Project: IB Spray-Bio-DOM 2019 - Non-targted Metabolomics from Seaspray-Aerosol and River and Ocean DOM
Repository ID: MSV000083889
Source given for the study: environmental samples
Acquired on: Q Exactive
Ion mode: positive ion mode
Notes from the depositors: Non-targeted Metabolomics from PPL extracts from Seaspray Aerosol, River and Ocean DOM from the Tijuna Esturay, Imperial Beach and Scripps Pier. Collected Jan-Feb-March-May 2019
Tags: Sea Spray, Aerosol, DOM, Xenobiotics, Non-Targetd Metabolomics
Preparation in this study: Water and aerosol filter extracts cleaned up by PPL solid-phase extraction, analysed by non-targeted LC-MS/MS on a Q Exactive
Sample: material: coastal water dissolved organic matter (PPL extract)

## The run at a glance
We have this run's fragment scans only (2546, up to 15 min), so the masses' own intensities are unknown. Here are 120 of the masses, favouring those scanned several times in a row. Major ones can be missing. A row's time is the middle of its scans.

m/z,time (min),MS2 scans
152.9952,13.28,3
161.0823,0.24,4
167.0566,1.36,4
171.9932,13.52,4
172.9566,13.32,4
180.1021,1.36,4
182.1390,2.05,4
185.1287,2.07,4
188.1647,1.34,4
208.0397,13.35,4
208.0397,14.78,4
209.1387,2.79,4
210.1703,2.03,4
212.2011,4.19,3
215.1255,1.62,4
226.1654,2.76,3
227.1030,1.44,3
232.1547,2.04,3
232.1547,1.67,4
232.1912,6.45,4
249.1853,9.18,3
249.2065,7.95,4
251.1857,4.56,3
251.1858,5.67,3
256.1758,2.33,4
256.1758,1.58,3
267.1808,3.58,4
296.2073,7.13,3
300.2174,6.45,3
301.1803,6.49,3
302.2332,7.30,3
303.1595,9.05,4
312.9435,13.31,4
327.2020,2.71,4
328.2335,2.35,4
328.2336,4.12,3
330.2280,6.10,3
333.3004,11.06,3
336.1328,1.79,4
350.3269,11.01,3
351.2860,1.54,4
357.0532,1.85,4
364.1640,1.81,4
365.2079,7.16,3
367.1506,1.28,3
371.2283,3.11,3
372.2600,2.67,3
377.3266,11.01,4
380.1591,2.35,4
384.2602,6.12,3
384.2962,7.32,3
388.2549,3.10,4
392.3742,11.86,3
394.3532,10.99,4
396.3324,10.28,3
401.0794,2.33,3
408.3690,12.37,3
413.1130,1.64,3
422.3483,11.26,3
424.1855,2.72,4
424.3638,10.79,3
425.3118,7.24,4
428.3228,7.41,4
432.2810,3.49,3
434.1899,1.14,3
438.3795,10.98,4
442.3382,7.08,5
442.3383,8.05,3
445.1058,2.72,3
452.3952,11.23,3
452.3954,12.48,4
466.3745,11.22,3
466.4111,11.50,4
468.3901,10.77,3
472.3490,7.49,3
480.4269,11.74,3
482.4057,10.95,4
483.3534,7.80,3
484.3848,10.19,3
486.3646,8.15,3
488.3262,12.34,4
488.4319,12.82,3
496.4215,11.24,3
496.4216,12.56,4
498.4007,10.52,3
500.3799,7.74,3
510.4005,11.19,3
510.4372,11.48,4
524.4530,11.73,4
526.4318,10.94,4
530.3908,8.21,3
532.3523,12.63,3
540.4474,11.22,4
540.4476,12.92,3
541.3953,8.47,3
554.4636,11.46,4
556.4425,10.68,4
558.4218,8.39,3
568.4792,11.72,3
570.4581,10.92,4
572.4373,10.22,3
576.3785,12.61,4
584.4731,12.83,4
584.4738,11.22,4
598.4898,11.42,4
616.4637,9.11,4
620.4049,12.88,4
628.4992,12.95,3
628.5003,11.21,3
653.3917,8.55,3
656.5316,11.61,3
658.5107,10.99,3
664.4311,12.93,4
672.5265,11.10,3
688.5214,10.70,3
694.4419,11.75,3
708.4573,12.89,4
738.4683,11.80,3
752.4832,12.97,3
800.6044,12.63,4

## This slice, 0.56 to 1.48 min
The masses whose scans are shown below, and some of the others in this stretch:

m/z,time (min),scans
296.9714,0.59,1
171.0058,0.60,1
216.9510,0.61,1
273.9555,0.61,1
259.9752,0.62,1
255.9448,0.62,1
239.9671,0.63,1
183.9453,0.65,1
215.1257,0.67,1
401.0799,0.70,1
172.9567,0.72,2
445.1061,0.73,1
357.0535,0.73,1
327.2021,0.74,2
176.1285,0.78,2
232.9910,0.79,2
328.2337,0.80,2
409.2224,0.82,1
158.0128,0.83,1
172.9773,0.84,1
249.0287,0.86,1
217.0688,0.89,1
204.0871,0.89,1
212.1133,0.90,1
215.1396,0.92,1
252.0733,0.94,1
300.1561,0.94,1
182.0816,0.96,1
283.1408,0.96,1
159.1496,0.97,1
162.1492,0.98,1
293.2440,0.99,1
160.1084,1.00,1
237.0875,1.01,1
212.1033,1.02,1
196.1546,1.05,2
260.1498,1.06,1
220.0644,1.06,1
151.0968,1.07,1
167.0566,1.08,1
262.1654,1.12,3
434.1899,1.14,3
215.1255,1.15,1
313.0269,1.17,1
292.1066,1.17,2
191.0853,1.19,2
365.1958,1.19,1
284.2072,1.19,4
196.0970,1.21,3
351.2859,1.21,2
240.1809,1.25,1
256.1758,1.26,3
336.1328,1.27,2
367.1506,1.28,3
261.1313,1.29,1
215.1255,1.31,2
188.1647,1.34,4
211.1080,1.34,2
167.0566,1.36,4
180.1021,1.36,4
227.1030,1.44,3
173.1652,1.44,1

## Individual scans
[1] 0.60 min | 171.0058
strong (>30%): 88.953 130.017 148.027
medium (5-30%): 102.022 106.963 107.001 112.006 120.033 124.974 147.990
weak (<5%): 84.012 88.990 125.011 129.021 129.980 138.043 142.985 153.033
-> Reads as calcium adduct ion (CaC2H8N2O3Na+).

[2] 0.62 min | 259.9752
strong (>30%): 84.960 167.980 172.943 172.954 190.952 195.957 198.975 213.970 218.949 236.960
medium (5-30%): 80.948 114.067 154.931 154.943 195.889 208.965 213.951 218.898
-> Reads as inorganic or metal-containing ion.

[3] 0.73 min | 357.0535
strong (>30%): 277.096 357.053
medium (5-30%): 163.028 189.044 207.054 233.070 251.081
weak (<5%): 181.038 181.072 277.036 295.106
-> Mass differences fit SO3 to 277.096.

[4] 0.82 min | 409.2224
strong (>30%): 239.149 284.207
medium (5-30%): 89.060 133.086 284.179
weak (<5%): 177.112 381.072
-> Small ions: 89.060 C4H9O2+. Possible markers: 89.060 (polyethylene glycol unit).

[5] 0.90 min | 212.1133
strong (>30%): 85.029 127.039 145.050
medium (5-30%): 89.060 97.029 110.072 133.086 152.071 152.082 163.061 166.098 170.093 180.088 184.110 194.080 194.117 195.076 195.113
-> Small ions: 170.093 C7H12N3O2+, 166.098 C8H12N3O+, 152.082 C7H10N3O+, 110.072 C5H8N3+, 89.060 C4H9O2+. Possible markers: 110.072 (histidine immonium), 89.060 (polyethylene glycol unit).

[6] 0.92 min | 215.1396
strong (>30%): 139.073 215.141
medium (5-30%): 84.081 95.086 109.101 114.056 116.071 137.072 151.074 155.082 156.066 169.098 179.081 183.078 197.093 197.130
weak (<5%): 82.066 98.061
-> Ion formula probably C10H19N2O3+. This scan alone may not settle the call.

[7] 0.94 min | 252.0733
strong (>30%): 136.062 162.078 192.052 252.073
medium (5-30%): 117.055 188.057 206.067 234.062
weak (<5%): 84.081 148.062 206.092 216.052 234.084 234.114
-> Likely 2-(9H-purin-6-ylamino)butanedioic acid, O=C(O)CC(Nc1ncnc2[nH]cnc12)C(=O)O (C9H9N5O4, [M+H]+). Class: Carboxylic acids and derivatives.
Structure candidates for C9H9N5O4 [M+H]+, most likely first:
  2-(9H-purin-6-ylamino)butanedioic acid, O=C(O)CC(Nc1ncnc2[nH]cnc12)C(=O)O (70%)
  other (30%)
Fragment ions:
  m/z 136.062 C5H6N5+ protonated adenine
  m/z 148.062 C6H6N5+
  m/z 162.078 C7H8N5+ (loss of C2H2O4)
  m/z 188.057 C8H6N5O+ (loss of CH2O2 + H2O)
  m/z 192.052 C7H6N5O2+ (piece *C(Nc1ncnc2[nH]cnc12)C(=O)O)
  m/z 206.067 C8H8N5O2+ (loss of CH2O2)
  m/z 234.062 C9H8N5O3+ (loss of H2O)
  m/z 252.073 precursor

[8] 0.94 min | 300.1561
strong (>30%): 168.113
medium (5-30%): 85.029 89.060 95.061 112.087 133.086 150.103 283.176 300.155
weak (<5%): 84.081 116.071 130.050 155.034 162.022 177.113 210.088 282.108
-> Ion formula probably C13H22N3O5+. Another ion of the same compound would help confirm this.
Fragment ions:
  m/z 85.029 C4H5O2+
  m/z 89.060 C4H9O2+
  m/z 95.061 C5H7N2+
  m/z 112.087 C5H10N3+
  m/z 150.103 C8H12N3+
  m/z 168.113 C8H14N3O+
  m/z 177.113 C8H17O4+
  m/z 300.155 precursor

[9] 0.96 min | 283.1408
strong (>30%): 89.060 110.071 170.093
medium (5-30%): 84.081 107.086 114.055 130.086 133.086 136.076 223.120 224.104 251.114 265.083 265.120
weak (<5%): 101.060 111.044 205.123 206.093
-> Tentative formulas, best first: C12H19N4O4+ 0.16. Mass differences fit C2H4O2 to 223.120. Small ions: 170.093 C7H12N3O2+, 136.076 C8H10NO+, 130.086 C6H12NO2+, 114.055 C5H8NO2+, 110.071 C5H8N3+, 107.086 C8H11+, 89.060 C4H9O2+, 84.081 C5H10N+. Possible markers: 110.071 (histidine immonium), 89.060 (polyethylene glycol unit).

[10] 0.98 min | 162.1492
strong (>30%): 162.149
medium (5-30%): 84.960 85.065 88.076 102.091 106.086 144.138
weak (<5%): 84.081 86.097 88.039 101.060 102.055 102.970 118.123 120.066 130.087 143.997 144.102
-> C8H20NO2+; most likely C8H19NO2 as [M+H]+. No structure assigned.
Structure candidates, most likely first:
  2-[butyl(2-hydroxyethyl)amino]ethanol, CCCCN(CCO)CCO as [M+H]+ (12%)
  octanoate, CCCCCCCC(=O)O as [M+NH4]+ (4%)
  other (84%)
Fragment ions:
  m/z 84.081 C5H10N+
  m/z 85.065 C5H9O+
  m/z 86.097 C5H12N+ (loss of C3H8O2)
  m/z 88.076 C4H10NO+ (loss of C4H10O)
  m/z 102.091 C5H12NO+ (loss of C3H8O)
  m/z 106.086 C4H12NO2+ (loss of C4H8)
  m/z 118.123 C6H16NO+ (loss of C2H4O)
  m/z 144.138 C8H18NO+ (loss of H2O)
  m/z 162.149 precursor

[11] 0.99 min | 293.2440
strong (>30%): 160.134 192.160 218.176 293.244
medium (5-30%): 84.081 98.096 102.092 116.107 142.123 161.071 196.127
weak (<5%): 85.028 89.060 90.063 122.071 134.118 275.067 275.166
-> Likely Edetol, CC(O)CN(CCN(CC(C)O)CC(C)O)CC(C)O (C14H32N2O4, [M+H]+). Class: Organonitrogen compounds.
Structure candidates for C14H32N2O4 [M+H]+, most likely first:
  Edetol, CC(O)CN(CCN(CC(C)O)CC(C)O)CC(C)O (71%)
  CCC(O)N(CCN(C(O)CC)C(O)CC)C(O)CC (4%)
  other (25%)
Fragment ions:
  m/z 84.081 C5H10N+
  m/z 98.096 C6H12N+
  m/z 102.092 C5H12NO+
  m/z 116.107 C6H14NO+
  m/z 134.118 C6H16NO2+ (piece *N(CC(C)O)CC(C)O)
  m/z 142.123 C8H16NO+
  m/z 160.134 C8H18NO2+ (piece *CCN(CC(C)O)CC(C)O)
  m/z 192.160 C9H22NO3+
  m/z 218.176 C11H24NO3+ (loss of C3H9NO)
  m/z 293.244 precursor

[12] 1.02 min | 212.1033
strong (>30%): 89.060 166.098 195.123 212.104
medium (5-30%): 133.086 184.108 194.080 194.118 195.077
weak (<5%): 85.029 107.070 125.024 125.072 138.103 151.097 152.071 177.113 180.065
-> C9H14N3O3+; most likely C9H13N3O3 as [M+H]+. No structure assigned.
Fragment ions:
  m/z 85.029 C4H5O2+
  m/z 89.060 C4H9O2+
  m/z 107.070 C4H11O3+
  m/z 125.024 C6H5O3+ (loss of C3H9N3)
  m/z 125.072 C6H9N2O+ (loss of C3H5NO2)
  m/z 138.103 C7H12N3+ (loss of C2H2O3)
  m/z 152.071 C8H10NO2+ (loss of CH4N2O)
  m/z 166.098 C8H12N3O+ (loss of CH2O2)
  m/z 184.108 C8H14N3O2+ (loss of CO)
  m/z 195.077 C9H11N2O3+ (loss of NH3)
  m/z 212.104 precursor

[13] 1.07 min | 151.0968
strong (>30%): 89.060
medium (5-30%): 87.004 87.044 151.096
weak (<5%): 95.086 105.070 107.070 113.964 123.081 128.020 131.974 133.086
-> Likely Triethylene glycol, OCCOCCOCCO (C6H14O4, [M+H]+).
Structure candidates for C6H14O4 [M+H]+, most likely first:
  Triethylene glycol, OCCOCCOCCO (79%)
  other (21%)
Fragment ions:
  m/z 87.044 C4H7O2+
  m/z 89.060 C4H9O2+ (piece *CCOCCO)
  m/z 107.070 C4H11O3+ (loss of C2H4O)
  m/z 151.096 precursor

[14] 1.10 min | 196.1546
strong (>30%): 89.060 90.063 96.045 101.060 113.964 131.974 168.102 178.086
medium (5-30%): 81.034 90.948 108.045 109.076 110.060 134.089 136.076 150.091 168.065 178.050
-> Reads as inorganic or metal-containing ion. This scan alone may not settle the call.

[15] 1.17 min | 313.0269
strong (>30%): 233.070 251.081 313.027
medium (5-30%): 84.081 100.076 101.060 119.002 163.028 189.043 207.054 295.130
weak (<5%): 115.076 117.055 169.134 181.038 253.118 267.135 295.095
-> Mass differences fit SO3 to 233.070. Small ions: 101.060 C5H9O2+, 100.076 C5H10NO+, 84.081 C5H10N+.

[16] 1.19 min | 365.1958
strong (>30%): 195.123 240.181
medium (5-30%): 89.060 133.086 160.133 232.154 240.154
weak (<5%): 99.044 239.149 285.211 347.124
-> Small ions: 160.133 C8H18NO2+, 89.060 C4H9O2+.

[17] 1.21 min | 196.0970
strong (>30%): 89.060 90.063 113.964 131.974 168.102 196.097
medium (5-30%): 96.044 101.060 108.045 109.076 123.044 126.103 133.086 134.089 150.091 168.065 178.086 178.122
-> Ion formula probably C10H14NO3+.
Fragment ions:
  m/z 89.060 C4H9O2+
  m/z 96.044 C5H6NO+
  m/z 101.060 C5H9O2+ (loss of C5H5NO)
  m/z 108.045 C6H6NO+ (loss of C4H8O2)
  m/z 123.044 C7H7O2+ (loss of C3H7NO)
  m/z 150.091 C9H12NO+ (loss of CH2O2)
  m/z 168.065 C8H10NO3+ (loss of C2H4)
  m/z 168.102 C9H14NO2+ (loss of CO)
  m/z 178.086 C10H12NO2+ (loss of H2O)
  m/z 196.097 precursor

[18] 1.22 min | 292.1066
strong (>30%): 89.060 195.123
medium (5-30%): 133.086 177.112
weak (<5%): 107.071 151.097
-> Small ions: 89.060 C4H9O2+. Possible markers: 89.060 (polyethylene glycol unit).

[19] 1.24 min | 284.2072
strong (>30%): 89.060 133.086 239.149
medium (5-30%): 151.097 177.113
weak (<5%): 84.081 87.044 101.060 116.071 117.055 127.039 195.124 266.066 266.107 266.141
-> C12H30NO6+; most likely C12H26O6 as [M+NH4]+. No structure assigned. Class: Organooxygen compounds.
Structure candidates for C12H26O6 [M+NH4]+, most likely first:
  3,6,9,12,15-Pentaoxaheptadecan-1-ol, CCOCCOCCOCCOCCOCCO (41%)
  other (59%)
Fragment ions:
  m/z 89.060 C4H9O2+
  m/z 151.097 C6H15O4+
  m/z 239.149 C10H23O6+ (loss of C2H7N)

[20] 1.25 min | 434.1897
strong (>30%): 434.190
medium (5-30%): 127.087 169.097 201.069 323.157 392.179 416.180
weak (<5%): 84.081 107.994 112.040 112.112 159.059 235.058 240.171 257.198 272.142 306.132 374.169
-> C17H32N5O4S2+; most likely C17H31N5O4S2 as [M+H]+. No structure assigned. Class: Carboxylic acids and derivatives.
Fragment ions:
  m/z 84.081 C5H10N+
  m/z 107.994 C2H6NS2+
  m/z 112.040 C5H6NO2+
  m/z 112.112 C7H14N+
  m/z 127.087 C6H11N2O+
  m/z 159.059 C6H11N2OS+
  m/z 169.097 C8H13N2O2+
  m/z 240.171 C12H22N3O2+
  m/z 257.198 C12H25N4O2+
  m/z 306.132 C12H24N3O2S2+
  m/z 323.157 C12H27N4O2S2+
  m/z 374.169 C15H28N5O2S2+ (loss of C2H4O2)
  m/z 392.179 C15H30N5O3S2+ (loss of C2H2O)
  m/z 416.180 C17H30N5O3S2+ (loss of H2O)
  m/z 434.190 precursor

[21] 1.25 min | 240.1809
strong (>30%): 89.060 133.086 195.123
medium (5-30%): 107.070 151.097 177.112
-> Likely 3,6,9,12-Tetraoxatetradecan-1-ol, CCOCCOCCOCCOCCO (C10H22O5, [M+NH4]+). Class: Organooxygen compounds.
Structure candidates for C10H22O5 [M+NH4]+, most likely first:
  3,6,9,12-Tetraoxatetradecan-1-ol, CCOCCOCCOCCOCCO (73%)
  other (27%)
Fragment ions:
  m/z 89.060 C4H9O2+
  m/z 107.070 C4H11O3+ (piece *OCCOCCO)
  m/z 151.097 C6H15O4+ (piece *OCCOCCOCCO)
  m/z 177.112 C8H17O4+
  m/z 195.123 C8H19O5+ (loss of C2H7N)

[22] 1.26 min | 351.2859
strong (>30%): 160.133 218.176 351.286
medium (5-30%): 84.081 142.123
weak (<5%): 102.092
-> Tentatively CC(O)COC(C)CN(CCN(CC(C)O)CC(C)O)CC(C)O (C17H38N2O5, [M+H]+).
Structure candidates for C17H38N2O5 [M+H]+, most likely first:
  CC(O)COC(C)CN(CCN(CC(C)O)CC(C)O)CC(C)O (62%)
  other (38%)
Fragment ions:
  m/z 84.081 C5H10N+
  m/z 142.123 C8H16NO+
  m/z 160.133 C8H18NO2+
  m/z 218.176 C11H24NO3+
  m/z 351.286 precursor

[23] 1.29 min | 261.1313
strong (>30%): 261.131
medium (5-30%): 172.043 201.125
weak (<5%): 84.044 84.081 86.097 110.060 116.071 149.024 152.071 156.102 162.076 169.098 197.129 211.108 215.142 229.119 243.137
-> Small ions: 156.102 C8H14NO2+, 152.071 C8H10NO2+, 116.071 C5H10NO2+, 110.060 C6H8NO+, 86.097 C5H12N+, 84.081 C5H10N+, 84.044 C4H6NO+. Possible markers: 86.097 (leucine or isoleucine immonium), 84.081 (lysine or pipecolate immonium), 84.044 (glutamate or glutamine fragment).

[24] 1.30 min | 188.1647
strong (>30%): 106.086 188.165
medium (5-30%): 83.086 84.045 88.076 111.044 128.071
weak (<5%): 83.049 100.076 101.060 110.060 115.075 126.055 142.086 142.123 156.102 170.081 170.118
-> Tentatively Cyclohexyldiethanolamine, OCCN(CCO)C1CCCCC1 (C10H21NO2, [M+H]+). Class: Organonitrogen compounds.
Structure candidates for C10H21NO2 [M+H]+, most likely first:
  Cyclohexyldiethanolamine, OCCN(CCO)C1CCCCC1 (67%)
  other (33%)
Fragment ions:
  m/z 83.049 C5H7O+
  m/z 83.086 C6H11+
  m/z 84.045 C4H6NO+
  m/z 88.076 C4H10NO+
  m/z 101.060 C5H9O2+ (loss of C5H13N)
  m/z 106.086 C4H12NO2+ (loss of C6H10)
  m/z 142.123 C8H16NO+ (loss of C2H6O)
  m/z 188.165 precursor

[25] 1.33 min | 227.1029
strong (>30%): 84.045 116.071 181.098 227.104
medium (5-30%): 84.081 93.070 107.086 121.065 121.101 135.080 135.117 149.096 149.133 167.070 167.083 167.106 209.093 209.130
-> C10H15N2O4+; most likely C10H14N2O4 as [M+H]+. No structure assigned. Class: Carboxylic acids and derivatives.
Fragment ions:
  m/z 84.045 C4H6NO+
  m/z 84.081 C5H10N+
  m/z 93.070 C7H9+
  m/z 107.086 C8H11+
  m/z 116.071 C5H10NO2+
  m/z 121.065 C8H9O+
  m/z 121.101 C9H13+
  m/z 135.080 C9H11O+ (loss of CH4N2O3)
  m/z 167.070 C9H11O3+ (loss of CH4N2O)
  m/z 167.083 C8H11N2O2+ (loss of C2H4O2)
  m/z 181.098 C9H13N2O2+ (loss of CH2O2)
  m/z 209.093 C10H13N2O3+ (loss of H2O)
  m/z 227.104 precursor

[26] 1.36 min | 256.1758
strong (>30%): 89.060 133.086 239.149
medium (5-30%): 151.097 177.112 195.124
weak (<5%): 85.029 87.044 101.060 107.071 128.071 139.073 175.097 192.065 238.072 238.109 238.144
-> [M+NH4]+ of C10H22O6: pentaethylene glycol, OCCOCCOCCOCCOCCO. Class: Organooxygen compounds.
Structure candidates for C10H22O6 [M+NH4]+, most likely first:
  pentaethylene glycol, OCCOCCOCCOCCOCCO (90%)
  other (10%)
Fragment ions:
  m/z 85.029 C4H5O2+
  m/z 89.060 C4H9O2+ (piece *CCOCCO)
  m/z 151.097 C6H15O4+ (piece *OCCOCCOCCO)
  m/z 177.112 C8H17O4+ (piece *CCOCCOCCOCCO)
  m/z 195.124 C8H19O5+ (piece *OCCOCCOCCOCCO)
  m/z 239.149 C10H23O6+ (loss of NH3)

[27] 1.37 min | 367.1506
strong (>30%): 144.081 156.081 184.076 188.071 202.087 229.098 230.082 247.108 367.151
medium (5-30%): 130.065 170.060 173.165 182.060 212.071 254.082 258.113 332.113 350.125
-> Ion C17H23N2O7+; neutral C17H22N2O7, RDBE 8; structure open.
Fragment ions:
  m/z 130.065 C9H8N+
  m/z 144.081 C10H10N+
  m/z 156.081 C11H10N+
  m/z 170.060 C11H8NO+
  m/z 182.060 C12H8NO+
  m/z 184.076 C12H10NO+
  m/z 188.071 C11H10NO2+
  m/z 202.087 C12H12NO2+
  m/z 229.098 C13H13N2O2+
  m/z 230.082 C13H12NO3+
  m/z 247.108 C13H15N2O3+
  m/z 254.082 C15H12NO3+
  m/z 258.113 C15H16NO3+
  m/z 332.113 C17H18NO6+ (loss of H2O + NH3)
  m/z 350.125 C17H20NO7+ (loss of NH3)
  m/z 367.151 precursor

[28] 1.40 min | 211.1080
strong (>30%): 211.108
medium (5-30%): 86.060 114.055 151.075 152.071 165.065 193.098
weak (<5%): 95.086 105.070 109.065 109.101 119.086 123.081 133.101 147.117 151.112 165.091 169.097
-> The ion is C10H15N2O3+.
Fragment ions:
  m/z 86.060 C4H8NO+
  m/z 95.086 C7H11+
  m/z 105.070 C8H9+
  m/z 109.065 C7H9O+
  m/z 109.101 C8H13+
  m/z 114.055 C5H8NO2+ (loss of C5H7NO)
  m/z 119.086 C9H11+ (loss of CH4N2O3)
  m/z 123.081 C8H11O+ (loss of C2H4N2O2)
  m/z 151.075 C9H11O2+ (loss of CH4N2O)
  m/z 152.071 C8H10NO2+ (loss of C2H5NO)
  m/z 165.065 C8H9N2O2+ (loss of C2H6O)
  m/z 169.097 C8H13N2O2+ (loss of C2H2O)
  m/z 193.098 C10H13N2O2+ (loss of H2O)
  m/z 211.108 precursor

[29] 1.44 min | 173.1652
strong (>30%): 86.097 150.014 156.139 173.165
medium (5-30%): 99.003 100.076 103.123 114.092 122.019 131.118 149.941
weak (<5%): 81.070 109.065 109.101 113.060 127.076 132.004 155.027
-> C9H21N2O+; most likely C9H20N2O as [M+H]+. No structure assigned. Class: Carboximidic acids and derivatives.
Structure candidates for C9H20N2O [M+H]+, most likely first:
  N-(5-aminopentyl)-2-methylpropanamide, CC(C)C(=O)NCCCCCN (6%)
  N-(5-aminopentyl)butanamide, CCCC(=O)NCCCCCN (in silico) (4%)
  other (90%)
Fragment ions:
  m/z 81.070 C6H9+
  m/z 86.097 C5H12N+ (loss of C4H9NO)
  m/z 100.076 C5H10NO+ (loss of C4H11N)
  m/z 103.123 C5H15N2+ (loss of C4H6O)
  m/z 114.092 C6H12NO+ (loss of C3H9N)
  m/z 131.118 C6H15N2O+ (loss of C3H6)
  m/z 156.139 C9H18NO+ (loss of NH3)
  m/z 173.165 precursor

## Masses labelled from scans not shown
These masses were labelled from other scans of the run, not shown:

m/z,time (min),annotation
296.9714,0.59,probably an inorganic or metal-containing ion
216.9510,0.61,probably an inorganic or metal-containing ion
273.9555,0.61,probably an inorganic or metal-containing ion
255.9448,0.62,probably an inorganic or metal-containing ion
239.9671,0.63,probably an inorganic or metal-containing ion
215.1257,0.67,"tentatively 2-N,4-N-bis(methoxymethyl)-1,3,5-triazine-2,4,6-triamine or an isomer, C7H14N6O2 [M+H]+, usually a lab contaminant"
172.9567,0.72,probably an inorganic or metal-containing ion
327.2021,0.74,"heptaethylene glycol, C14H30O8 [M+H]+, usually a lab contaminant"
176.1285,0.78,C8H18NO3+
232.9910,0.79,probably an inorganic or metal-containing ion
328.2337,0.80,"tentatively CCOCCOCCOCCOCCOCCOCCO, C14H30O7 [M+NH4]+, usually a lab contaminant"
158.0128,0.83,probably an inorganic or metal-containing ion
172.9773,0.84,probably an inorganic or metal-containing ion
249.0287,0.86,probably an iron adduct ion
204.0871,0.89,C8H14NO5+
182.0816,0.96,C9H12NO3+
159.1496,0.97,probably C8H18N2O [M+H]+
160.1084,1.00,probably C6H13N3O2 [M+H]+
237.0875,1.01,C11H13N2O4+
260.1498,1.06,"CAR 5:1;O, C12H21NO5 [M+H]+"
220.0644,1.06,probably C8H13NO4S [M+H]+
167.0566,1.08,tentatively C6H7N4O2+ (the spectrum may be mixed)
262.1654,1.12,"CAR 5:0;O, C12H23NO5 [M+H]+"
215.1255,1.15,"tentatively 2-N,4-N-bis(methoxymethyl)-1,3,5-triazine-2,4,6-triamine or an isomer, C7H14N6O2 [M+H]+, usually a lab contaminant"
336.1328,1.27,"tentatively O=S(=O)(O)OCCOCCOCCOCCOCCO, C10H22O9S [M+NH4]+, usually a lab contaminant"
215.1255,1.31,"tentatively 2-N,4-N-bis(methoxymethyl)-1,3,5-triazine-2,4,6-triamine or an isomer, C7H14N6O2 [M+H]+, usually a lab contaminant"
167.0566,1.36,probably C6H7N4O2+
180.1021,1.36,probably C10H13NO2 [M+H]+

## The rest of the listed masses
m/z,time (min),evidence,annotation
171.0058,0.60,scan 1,probably a calcium adduct ion
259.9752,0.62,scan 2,probably an inorganic or metal-containing ion
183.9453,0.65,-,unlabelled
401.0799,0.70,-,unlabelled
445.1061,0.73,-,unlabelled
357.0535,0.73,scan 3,unlabelled
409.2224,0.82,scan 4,unlabelled
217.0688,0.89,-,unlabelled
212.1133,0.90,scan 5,unlabelled
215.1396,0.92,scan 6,tentatively C10H19N2O3+
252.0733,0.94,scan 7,"likely 2-(9H-purin-6-ylamino)butanedioic acid, C9H9N5O4 [M+H]+"
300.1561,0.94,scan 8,tentatively C13H22N3O5+
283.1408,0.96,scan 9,unlabelled
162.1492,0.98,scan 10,probably C8H19NO2 [M+H]+
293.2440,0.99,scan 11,"likely Edetol, C14H32N2O4 [M+H]+, usually a lab contaminant"
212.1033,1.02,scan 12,probably C9H13N3O3 [M+H]+
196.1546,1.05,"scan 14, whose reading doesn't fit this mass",unlabelled
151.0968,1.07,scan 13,"likely Triethylene glycol, C6H14O4 [M+H]+, usually a lab contaminant"
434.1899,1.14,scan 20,probably C17H31N5O4S2 [M+H]+
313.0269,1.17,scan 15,unlabelled
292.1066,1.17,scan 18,unlabelled
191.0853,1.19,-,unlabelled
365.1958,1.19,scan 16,unlabelled
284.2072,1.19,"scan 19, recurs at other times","probably C12H26O6 [M+NH4]+ (perhaps background, or a peak's tail)"
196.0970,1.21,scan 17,tentatively C10H14NO3+
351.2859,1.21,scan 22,"tentatively CC(O)COC(C)CN(CCN(CC(C)O)CC(C)O)CC(C)O, C17H38N2O5 [M+H]+, usually a lab contaminant"
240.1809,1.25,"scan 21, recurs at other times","likely 3,6,9,12-Tetraoxatetradecan-1-ol, C10H22O5 [M+NH4]+, usually a lab contaminant (perhaps background, or a peak's tail)"
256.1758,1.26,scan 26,"pentaethylene glycol, C10H22O6 [M+NH4]+, usually a lab contaminant"
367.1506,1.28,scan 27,C17H23N2O7+
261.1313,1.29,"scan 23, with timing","probably [M+Na]+ of the molecule that gives 256.1758 (pentaethylene glycol), usually a lab contaminant"
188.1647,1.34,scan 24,"tentatively Cyclohexyldiethanolamine, C10H21NO2 [M+H]+, usually a lab contaminant"
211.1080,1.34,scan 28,C10H15N2O3+
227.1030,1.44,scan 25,probably C10H14N2O4 [M+H]+
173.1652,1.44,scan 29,probably C9H20N2O [M+H]+

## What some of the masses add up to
- At 1.26 min, 2 masses probably come from one molecule, pentaethylene glycol (C10H22O6), usually a lab contaminant: 256.1758 [M+NH4]+ and 261.1313 [M+Na]+.